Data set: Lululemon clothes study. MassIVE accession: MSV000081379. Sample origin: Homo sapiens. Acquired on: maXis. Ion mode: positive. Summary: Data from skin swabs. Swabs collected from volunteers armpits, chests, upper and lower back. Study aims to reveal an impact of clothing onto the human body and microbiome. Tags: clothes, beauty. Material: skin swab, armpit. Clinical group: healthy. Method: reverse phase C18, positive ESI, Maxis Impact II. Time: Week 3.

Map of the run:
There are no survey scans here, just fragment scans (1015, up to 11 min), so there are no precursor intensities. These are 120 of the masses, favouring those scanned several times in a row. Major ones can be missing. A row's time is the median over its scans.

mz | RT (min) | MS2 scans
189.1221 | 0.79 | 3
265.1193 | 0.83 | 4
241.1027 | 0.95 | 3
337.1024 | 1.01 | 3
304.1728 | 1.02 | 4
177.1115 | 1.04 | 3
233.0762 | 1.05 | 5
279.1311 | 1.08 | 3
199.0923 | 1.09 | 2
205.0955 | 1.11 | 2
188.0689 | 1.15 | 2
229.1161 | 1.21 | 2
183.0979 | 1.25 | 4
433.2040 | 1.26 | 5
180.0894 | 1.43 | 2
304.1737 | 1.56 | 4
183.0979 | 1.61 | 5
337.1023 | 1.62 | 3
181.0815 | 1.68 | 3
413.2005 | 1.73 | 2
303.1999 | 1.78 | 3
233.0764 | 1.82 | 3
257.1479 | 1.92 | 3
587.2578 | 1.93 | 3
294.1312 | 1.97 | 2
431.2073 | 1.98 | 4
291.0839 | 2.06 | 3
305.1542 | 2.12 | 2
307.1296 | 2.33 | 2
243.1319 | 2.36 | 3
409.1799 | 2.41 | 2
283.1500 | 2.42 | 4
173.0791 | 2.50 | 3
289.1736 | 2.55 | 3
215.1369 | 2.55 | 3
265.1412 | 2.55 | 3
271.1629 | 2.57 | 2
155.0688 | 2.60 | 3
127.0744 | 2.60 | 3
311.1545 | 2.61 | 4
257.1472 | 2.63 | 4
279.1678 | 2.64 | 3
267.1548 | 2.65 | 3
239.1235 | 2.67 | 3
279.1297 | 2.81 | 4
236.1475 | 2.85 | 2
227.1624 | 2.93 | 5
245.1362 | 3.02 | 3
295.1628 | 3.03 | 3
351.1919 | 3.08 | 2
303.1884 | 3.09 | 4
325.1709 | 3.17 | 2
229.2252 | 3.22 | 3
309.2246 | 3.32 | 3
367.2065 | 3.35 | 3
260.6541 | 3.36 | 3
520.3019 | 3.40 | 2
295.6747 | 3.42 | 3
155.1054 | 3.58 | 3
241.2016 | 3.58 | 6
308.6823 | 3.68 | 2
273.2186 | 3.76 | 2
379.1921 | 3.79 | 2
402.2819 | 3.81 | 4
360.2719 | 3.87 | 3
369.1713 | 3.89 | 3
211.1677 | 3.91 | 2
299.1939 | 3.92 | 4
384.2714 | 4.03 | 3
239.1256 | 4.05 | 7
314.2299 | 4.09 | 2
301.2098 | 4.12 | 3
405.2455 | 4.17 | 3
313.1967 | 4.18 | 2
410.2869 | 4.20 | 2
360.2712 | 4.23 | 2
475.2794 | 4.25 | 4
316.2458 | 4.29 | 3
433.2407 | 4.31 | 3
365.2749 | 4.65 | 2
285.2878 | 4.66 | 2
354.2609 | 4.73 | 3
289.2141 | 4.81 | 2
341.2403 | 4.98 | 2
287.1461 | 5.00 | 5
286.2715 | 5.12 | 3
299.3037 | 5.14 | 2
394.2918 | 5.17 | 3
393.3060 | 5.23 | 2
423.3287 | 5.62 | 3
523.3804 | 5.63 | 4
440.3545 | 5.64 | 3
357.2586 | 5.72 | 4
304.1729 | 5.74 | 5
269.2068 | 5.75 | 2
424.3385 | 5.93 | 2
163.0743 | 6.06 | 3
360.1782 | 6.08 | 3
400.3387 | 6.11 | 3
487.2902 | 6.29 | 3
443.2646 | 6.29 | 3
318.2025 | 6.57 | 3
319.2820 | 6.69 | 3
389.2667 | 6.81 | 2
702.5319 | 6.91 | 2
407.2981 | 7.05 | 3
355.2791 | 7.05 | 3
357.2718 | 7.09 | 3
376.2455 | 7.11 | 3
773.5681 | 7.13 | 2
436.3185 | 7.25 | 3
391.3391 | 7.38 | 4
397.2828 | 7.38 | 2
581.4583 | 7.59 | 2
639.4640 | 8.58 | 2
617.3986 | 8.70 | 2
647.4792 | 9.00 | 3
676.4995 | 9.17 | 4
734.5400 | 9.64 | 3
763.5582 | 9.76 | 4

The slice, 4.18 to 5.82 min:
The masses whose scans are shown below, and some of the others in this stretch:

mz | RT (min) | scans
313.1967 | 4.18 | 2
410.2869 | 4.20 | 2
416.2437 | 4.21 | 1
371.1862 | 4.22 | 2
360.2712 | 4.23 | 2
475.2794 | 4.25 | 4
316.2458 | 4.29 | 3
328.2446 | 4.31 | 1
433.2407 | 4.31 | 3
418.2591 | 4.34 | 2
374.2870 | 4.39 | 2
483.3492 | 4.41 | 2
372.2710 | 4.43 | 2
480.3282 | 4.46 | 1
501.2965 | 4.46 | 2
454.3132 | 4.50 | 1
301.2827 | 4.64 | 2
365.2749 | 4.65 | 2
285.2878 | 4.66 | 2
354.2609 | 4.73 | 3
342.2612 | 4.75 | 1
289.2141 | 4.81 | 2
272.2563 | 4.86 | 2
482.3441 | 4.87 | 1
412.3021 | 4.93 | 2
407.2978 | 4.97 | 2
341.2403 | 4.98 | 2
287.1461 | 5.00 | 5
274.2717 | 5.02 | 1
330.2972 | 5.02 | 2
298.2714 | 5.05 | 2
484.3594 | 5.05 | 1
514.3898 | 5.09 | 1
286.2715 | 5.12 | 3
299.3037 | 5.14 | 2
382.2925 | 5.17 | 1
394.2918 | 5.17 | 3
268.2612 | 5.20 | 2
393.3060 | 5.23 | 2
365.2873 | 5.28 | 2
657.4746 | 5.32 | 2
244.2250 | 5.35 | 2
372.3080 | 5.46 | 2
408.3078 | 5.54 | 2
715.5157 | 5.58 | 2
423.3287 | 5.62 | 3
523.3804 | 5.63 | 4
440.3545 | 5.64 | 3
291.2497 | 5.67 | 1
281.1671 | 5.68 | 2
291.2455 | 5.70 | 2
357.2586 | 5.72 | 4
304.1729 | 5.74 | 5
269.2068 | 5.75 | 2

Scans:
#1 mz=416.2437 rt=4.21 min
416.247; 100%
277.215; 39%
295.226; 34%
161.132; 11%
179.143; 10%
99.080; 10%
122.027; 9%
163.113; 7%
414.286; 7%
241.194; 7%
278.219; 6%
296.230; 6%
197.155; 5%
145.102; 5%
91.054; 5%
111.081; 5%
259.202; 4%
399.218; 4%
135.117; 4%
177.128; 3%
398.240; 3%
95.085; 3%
Likely formula C21H37NO5S ([M+H]+, ion C21H38NO5S+). Estimated probability 0.93. Likely class: Fatty Acyls.
Peak assignments:
- 416.247 precursor
- 399.218 C21H35O5S+
- 398.240 C21H36NO4S+
- 295.226 C18H31O3+
- 277.215 C18H29O2+
- 241.194 C18H25+
- 197.155 C12H21O2+
- 179.143 C12H19O+
- 177.128 C12H17O+
- 163.113 C11H15O+
- 161.132 C12H17+
- 145.102 C11H13+
- 135.117 C10H15+
- 122.027 C3H8NO2S+
- 111.081 C7H11O+
- 99.080 C6H11O+
- 95.085 C7H11+
- 91.054 C7H7+

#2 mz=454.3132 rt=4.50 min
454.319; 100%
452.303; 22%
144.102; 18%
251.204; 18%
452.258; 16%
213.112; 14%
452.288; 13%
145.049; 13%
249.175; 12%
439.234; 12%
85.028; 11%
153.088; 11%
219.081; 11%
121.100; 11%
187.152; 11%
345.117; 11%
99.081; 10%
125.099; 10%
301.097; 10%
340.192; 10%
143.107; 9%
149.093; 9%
CAR 18:3;O2, C25H43NO6, [M+H]+; acylcarnitine by its class-specific fragments.
Peak assignments:
- 454.319 precursor
- 219.081 C16H11O+
- 213.112 C11H17O4+
- 145.049 C6H9O4+
- 144.102 C7H14NO2+
- 143.107 C8H15O2+
- 121.100 C9H13+
- 99.081 C6H11O+
- 85.028 C4H5O2+

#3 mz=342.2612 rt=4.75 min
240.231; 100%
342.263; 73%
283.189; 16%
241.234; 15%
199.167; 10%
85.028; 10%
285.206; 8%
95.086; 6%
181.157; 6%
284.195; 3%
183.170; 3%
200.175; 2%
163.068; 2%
The ion is C19H36NO4+. Estimated probability 1.00. Likely class: Fatty Acyls.
Peak assignments:
- 342.263 precursor
- 285.206 C16H29O4+
- 283.189 C16H27O4+
- 240.231 C15H30NO+
- 199.167 C12H23O2+
- 181.157 C12H21O+
- 95.086 C7H11+
- 85.028 C4H5O2+

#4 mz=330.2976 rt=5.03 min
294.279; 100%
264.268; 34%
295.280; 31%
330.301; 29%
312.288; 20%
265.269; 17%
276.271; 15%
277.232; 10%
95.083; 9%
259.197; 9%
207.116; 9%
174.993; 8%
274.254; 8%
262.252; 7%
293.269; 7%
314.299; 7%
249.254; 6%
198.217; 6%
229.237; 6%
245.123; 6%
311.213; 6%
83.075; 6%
Best ion formula, uncertain: C19H40NO3+. Estimated probability 0.53.
Peak assignments:
- 330.301 precursor
- 312.288 C19H38NO2+
- 294.279 C19H36NO+
- 276.271 C19H34N+
- 264.268 C18H34N+
- 262.252 C18H32N+

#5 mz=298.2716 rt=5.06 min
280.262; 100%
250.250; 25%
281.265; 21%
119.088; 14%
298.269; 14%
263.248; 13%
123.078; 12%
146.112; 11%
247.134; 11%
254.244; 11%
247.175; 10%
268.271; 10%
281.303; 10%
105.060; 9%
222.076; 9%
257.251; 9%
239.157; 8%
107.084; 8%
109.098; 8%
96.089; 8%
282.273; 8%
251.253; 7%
Best ion formula, uncertain: C18H36NO2+.

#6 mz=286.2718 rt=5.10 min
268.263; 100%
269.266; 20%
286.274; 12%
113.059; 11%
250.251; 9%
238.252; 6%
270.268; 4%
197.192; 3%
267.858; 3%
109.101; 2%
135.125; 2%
[M+H]+ of C17H35NO2; a weak lead is 1-aminoheptadec-3-ene-1,2-diol, CCCCCCCCCCCCCC=CC(O)C(N)O or something close to it. Estimated probability 0.51.
Peak assignments:
- 286.274 precursor
- 268.263 C17H34NO+
- 250.251 C17H32N+
- 238.252 C16H32N+
- 113.059 C6H9O2+

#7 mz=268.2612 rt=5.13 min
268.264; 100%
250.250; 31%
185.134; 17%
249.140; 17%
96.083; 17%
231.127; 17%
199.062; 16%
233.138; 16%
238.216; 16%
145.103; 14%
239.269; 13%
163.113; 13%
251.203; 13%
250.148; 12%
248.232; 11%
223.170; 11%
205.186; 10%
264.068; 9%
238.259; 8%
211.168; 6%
Best ion formula, uncertain: C17H34NO+. A better scan would help confirm this.

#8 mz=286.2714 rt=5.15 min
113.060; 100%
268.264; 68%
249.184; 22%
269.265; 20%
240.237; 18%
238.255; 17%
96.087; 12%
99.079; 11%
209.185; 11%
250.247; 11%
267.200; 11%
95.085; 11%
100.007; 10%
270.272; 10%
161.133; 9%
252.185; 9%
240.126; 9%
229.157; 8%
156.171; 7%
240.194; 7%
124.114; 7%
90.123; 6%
Best ion formula, uncertain: C17H36NO2+. Estimated probability 0.77.
Peak assignments:
- 268.264 C17H34NO+
- 238.255 C16H32N+
- 113.060 C6H9O2+
- 99.079 C6H11O+
- 95.085 C7H11+

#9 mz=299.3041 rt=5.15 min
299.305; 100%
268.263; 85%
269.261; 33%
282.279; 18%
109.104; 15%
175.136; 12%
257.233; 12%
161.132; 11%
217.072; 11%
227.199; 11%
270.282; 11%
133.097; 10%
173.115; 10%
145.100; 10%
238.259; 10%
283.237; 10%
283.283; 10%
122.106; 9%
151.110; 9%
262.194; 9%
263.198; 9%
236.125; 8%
Best ion formula, uncertain: C18H39N2O+. Estimated probability 0.52.
Chance of each structure for C18H38N2O [M+H]+:
- N-[3-(methylamino)propyl]tetradecanamide, CCCCCCCCCCCCCC(=O)NCCCNC, p=14%
- something else, p=86%
Peak assignments:
- 299.305 precursor
- 282.279 C18H36NO+
- 270.282 C17H36NO+
- 269.261 C16H33N2O+
- 268.263 C17H34NO+
- 161.132 C12H17+

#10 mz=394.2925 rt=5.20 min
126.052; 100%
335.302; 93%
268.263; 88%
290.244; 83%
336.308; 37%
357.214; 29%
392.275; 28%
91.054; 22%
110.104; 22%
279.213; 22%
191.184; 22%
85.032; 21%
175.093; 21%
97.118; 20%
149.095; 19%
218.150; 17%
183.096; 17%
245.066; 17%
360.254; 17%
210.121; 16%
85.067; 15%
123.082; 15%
By mass alone: 123.082 C8H11O+.

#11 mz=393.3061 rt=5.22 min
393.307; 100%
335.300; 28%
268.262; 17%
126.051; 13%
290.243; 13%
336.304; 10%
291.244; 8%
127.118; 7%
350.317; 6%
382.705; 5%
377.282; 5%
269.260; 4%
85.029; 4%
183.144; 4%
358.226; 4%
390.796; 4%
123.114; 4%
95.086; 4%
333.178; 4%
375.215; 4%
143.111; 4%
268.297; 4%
[M+Na]+ of C21H42N2O3; a weak lead is Myristamidopropyl betaine, CCCCCCCCCCCCCC(=O)NCCC[N+](C)(C)CC(=O)[O-] or something close to it. Estimated probability 0.66. Likely class: Carboxylic acids and derivatives. A better scan would help confirm this.
Peak assignments:
- 393.307 precursor
- 377.282 C20H38N2NaO3+
- 335.300 C19H40N2NaO+
- 290.243 C17H33NNaO+
- 269.260 C16H33N2O+
- 268.297 C18H38N+
- 268.262 C17H34NO+
- 126.051 C4H9NNaO2+
- 95.086 C7H11+
- 85.029 C4H5O2+

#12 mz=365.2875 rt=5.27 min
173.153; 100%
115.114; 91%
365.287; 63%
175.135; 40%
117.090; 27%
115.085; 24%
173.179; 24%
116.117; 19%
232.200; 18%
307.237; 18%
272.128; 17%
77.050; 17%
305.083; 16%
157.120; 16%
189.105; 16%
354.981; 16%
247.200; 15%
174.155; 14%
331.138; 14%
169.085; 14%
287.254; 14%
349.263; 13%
Best ion formula, uncertain: C19H41O6+. A better scan would help confirm this. Much of the strong signal is not assigned to this ion.

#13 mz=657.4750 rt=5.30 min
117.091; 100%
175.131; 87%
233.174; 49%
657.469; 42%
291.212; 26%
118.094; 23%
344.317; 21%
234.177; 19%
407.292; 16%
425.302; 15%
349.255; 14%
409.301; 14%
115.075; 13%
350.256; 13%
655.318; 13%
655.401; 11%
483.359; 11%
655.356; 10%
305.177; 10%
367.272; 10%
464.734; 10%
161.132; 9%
Likely PPG (11), CC(O)COC(C)COC(C)COC(C)COC(C)COC(C)COC(C)COC(C)COC(C)COC(C)COC(C)CO (C33H68O12, [M+H]+). Estimated probability 0.83.
Chance of each structure for C33H68O12 [M+H]+:
- PPG (11), CC(O)COC(C)COC(C)COC(C)COC(C)COC(C)COC(C)COC(C)COC(C)COC(C)COC(C)CO, p=83%
- something else, p=17%
Peak assignments:
- 367.272 C18H39O7+
- 305.177 C18H25O4+
- 291.212 C22H27+
- 233.174 C12H25O4+
- 175.131 C9H19O3+
- 161.132 C12H17+
- 117.091 C6H13O2+
- 115.075 C6H11O2+

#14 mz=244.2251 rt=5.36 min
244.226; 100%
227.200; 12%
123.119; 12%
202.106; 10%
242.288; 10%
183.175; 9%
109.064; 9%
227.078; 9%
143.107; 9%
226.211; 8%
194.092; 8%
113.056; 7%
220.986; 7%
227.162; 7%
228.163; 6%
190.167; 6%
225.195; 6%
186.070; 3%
Best ion formula, uncertain: C14H30NO2+. A better scan would help confirm this.

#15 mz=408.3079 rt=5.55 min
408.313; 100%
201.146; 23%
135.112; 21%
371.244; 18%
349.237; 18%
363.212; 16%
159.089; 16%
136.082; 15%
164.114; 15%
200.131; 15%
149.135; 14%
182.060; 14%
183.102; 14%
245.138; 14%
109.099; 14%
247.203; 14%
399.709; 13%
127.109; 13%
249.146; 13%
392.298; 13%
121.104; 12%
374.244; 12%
Best ion formula, uncertain: C24H42NO4+. A better scan would help confirm this. Much of the strong signal is not assigned to this ion.

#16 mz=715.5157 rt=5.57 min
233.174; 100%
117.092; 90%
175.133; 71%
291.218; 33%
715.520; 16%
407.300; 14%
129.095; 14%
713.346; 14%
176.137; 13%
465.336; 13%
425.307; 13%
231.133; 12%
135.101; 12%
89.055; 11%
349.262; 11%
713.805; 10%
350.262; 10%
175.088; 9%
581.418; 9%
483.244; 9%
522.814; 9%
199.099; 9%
Likely PPG (12), CC(O)COC(C)COC(C)COC(C)COC(C)COC(C)COC(C)COC(C)COC(C)COC(C)COC(C)COC(C)CO (C36H74O13, [M+H]+). Estimated probability 0.83.
Chance of each structure for C36H74O13 [M+H]+:
- PPG (12), CC(O)COC(C)COC(C)COC(C)COC(C)COC(C)COC(C)COC(C)COC(C)COC(C)COC(C)COC(C)CO, p=83%
- something else, p=17%
Peak assignments:
- 715.520 precursor
- 425.307 C21H45O8+
- 407.300 C21H43O7+
- 349.262 C18H37O6+
- 291.218 C15H31O5+
- 233.174 C12H25O4+
- 199.099 C10H15O4+
- 175.133 C9H19O3+
- 135.101 C6H15O3+
- 117.092 C6H13O2+

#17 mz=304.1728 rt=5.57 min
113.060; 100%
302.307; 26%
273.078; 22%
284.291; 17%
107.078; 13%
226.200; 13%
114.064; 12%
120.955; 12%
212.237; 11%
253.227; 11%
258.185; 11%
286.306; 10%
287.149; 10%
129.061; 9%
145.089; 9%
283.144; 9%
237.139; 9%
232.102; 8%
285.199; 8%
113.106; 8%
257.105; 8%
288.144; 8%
By mass alone: 113.106 C6H13N2+. Ranked ion formulas (unconfirmed): C14H26NO6+, score 0.11.

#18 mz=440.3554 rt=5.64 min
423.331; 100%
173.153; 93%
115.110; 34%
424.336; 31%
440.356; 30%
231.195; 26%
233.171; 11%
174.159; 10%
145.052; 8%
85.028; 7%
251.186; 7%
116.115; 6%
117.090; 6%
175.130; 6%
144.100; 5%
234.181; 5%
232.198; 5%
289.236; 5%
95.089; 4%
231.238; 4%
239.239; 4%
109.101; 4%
Likely formula C22H46O7 ([M+NH4]+, ion C22H50NO7+). A better scan would help confirm this. Estimated probability 0.72.
Chance of each structure for C22H46O7 [M+NH4]+:
- CCCCOCC(C)OCC(C)OCC(C)OCC(C)OCC(C)OCC(C)O, p=30%
- CCCCOC(C)COC(C)COC(C)COC(C)COC(C)COC(C)CO, p=13%
- CC(C)COC(C)COC(C)COC(C)COC(C)COC(C)COC(C)CO, p=6%
- something else, p=51%
Peak assignments:
- 440.356 precursor
- 423.331 C22H47O7+
- 251.186 C12H27O5+
- 231.195 C13H27O3+
- 173.153 C10H21O2+
- 117.090 C6H13O2+
- 115.110 C7H15O+
- 85.028 C4H5O2+

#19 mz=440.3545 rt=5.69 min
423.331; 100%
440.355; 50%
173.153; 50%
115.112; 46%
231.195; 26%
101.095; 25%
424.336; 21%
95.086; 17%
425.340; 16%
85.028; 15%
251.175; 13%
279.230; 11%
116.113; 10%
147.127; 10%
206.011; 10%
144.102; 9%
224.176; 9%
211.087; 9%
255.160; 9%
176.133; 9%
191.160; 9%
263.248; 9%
Precursor loses NH3 to 423.331. By mass alone: 95.086 C7H11+.

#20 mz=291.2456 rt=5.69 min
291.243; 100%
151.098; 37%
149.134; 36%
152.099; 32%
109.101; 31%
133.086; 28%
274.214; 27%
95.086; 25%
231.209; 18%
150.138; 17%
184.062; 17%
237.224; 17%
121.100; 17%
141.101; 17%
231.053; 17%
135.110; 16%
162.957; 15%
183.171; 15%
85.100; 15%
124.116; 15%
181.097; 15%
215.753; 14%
Best ion formula, uncertain: C18H31N2O+. A better scan would help confirm this.

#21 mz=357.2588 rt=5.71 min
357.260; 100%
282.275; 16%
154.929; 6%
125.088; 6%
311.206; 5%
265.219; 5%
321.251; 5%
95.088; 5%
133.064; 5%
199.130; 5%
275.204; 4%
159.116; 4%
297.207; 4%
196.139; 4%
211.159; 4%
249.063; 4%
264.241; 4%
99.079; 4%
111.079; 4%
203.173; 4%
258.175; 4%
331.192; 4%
Best ion formula, uncertain: C18H38NaO5+. Another ion of the same compound would help confirm this.

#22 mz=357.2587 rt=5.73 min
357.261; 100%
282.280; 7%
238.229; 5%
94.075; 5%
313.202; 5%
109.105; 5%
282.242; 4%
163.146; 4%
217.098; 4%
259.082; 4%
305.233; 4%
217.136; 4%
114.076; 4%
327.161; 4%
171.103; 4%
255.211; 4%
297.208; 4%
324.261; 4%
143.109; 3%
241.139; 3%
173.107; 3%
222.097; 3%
Best ion formula, uncertain: C18H38NaO5+. Another ion of the same compound would help confirm this.

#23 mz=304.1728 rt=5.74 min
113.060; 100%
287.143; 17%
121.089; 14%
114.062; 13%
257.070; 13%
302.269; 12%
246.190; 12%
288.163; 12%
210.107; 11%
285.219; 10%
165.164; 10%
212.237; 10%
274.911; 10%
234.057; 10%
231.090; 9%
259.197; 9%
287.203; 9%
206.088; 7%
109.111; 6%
Likely formula C14H22O6 ([M+NH4]+, ion C14H26NO6+). A better scan would help confirm this. Estimated probability 0.82.
Chance of each structure for C14H22O6 [M+NH4]+:
- C=C(C)C(=O)OCCOCCOCCOC(=O)C(=C)C, p=40%
- CC=CC(=O)OCCOCCOCCOC(=O)C=CC, p=3%
- something else, p=57%
Peak assignments:
- 165.164 C12H21+
- 113.060 C6H9O2+

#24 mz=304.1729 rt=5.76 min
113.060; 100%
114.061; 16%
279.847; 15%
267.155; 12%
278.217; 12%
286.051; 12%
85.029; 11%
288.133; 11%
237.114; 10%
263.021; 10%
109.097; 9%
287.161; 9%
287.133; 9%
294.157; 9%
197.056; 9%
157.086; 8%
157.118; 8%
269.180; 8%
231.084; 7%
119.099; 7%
Likely formula C14H22O6 ([M+NH4]+, ion C14H26NO6+). A better scan would help confirm this. Estimated probability 0.88.
Chance of each structure for C14H22O6 [M+NH4]+:
- C=C(C)C(=O)OCCOCCOCCOC(=O)C(=C)C, p=45%
- CC=CC(=O)OCCOCCOCCOC(=O)C=CC, p=4%
- something else, p=51%
Peak assignments:
- 237.114 C13H17O4+
- 231.084 C10H15O6+
- 157.086 C8H13O3+
- 113.060 C6H9O2+
- 85.029 C4H5O2+

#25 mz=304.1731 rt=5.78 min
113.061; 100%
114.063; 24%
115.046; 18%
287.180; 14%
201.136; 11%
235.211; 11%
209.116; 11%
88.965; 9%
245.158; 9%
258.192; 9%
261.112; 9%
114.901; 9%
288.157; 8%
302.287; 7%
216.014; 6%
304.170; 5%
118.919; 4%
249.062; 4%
Likely formula C14H22O6 ([M+NH4]+, ion C14H26NO6+). A better scan would help confirm this. Estimated probability 0.89.
Chance of each structure for C14H22O6 [M+NH4]+:
- C=C(C)C(=O)OCCOCCOCCOC(=O)C(=C)C, p=45%
- CC=CC(=O)OCCOCCOCCOC(=O)C=CC, p=4%
- something else, p=51%
Peak assignments:
- 209.116 C12H17O3+
- 113.061 C6H9O2+

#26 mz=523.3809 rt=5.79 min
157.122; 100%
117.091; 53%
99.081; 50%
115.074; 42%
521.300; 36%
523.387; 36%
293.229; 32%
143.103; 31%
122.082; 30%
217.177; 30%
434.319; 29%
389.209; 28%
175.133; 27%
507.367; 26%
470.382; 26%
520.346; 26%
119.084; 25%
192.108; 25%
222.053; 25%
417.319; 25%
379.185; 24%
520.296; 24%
Best ion formula, uncertain: C27H55O9+. A better scan would help confirm this. Much of the strong signal is not assigned to this ion.

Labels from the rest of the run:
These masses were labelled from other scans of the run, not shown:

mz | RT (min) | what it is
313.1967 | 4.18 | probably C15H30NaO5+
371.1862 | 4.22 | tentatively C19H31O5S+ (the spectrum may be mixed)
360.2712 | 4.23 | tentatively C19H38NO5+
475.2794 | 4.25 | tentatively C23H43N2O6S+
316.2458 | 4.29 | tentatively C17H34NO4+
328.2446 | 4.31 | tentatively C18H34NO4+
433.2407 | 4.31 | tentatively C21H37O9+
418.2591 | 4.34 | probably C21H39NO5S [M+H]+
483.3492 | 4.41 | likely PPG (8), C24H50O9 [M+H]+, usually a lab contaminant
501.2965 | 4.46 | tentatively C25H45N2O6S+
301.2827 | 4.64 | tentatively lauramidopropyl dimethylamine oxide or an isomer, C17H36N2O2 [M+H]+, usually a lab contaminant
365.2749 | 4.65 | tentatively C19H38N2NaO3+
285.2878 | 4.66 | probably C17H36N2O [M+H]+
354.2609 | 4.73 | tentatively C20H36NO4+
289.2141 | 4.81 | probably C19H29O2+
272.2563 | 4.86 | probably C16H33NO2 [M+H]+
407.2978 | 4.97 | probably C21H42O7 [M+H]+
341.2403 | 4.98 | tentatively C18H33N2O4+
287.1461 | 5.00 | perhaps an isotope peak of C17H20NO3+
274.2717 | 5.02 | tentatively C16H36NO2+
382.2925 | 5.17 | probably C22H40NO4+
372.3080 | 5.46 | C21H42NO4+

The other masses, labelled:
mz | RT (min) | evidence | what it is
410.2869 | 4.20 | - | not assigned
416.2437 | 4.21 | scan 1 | probably C21H37NO5S [M+H]+
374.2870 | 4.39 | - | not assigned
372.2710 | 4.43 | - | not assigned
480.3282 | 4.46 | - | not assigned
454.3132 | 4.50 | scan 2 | CAR 18:3;O2, C25H43NO6 [M+H]+
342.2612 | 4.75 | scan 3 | C19H36NO4+
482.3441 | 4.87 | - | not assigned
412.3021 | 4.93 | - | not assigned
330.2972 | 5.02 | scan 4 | tentatively C19H40NO3+
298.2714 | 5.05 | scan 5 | tentatively C18H36NO2+
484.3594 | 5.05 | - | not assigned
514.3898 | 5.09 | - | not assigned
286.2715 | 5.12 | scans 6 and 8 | tentatively 1-aminoheptadec-3-ene-1,2-diol or an isomer, C17H35NO2 [M+H]+
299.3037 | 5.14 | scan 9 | tentatively C18H39N2O+
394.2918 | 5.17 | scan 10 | not assigned
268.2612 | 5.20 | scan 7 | tentatively C17H34NO+
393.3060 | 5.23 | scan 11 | tentatively Myristamidopropyl betaine or an isomer, C21H42N2O3 [M+Na]+, usually a lab contaminant
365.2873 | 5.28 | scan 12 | tentatively C19H41O6+ (the spectrum may be mixed)
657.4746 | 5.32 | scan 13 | likely PPG (11), C33H68O12 [M+H]+, usually a lab contaminant
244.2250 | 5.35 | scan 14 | tentatively C14H30NO2+
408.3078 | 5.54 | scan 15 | tentatively C24H42NO4+ (the spectrum may be mixed)
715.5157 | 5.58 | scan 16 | likely PPG (12), C36H74O13 [M+H]+, usually a lab contaminant
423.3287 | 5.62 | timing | probably [M+H]+ of the molecule that gives 440.3545 (C22H46O7)
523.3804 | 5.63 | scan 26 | tentatively C27H55O9+ (the spectrum may be mixed)
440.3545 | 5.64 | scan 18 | probably C22H46O7 [M+NH4]+
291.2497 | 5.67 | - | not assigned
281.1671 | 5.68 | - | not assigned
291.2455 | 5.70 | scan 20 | tentatively C18H31N2O+
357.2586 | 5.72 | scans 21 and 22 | tentatively C18H38NaO5+
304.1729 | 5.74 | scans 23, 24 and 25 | probably C14H22O6 [M+NH4]+
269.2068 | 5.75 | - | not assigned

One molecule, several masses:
- At 5.64 min, 2 masses probably come from one molecule, C22H46O7: 440.3545 [M+NH4]+ and 423.3287 [M+H]+.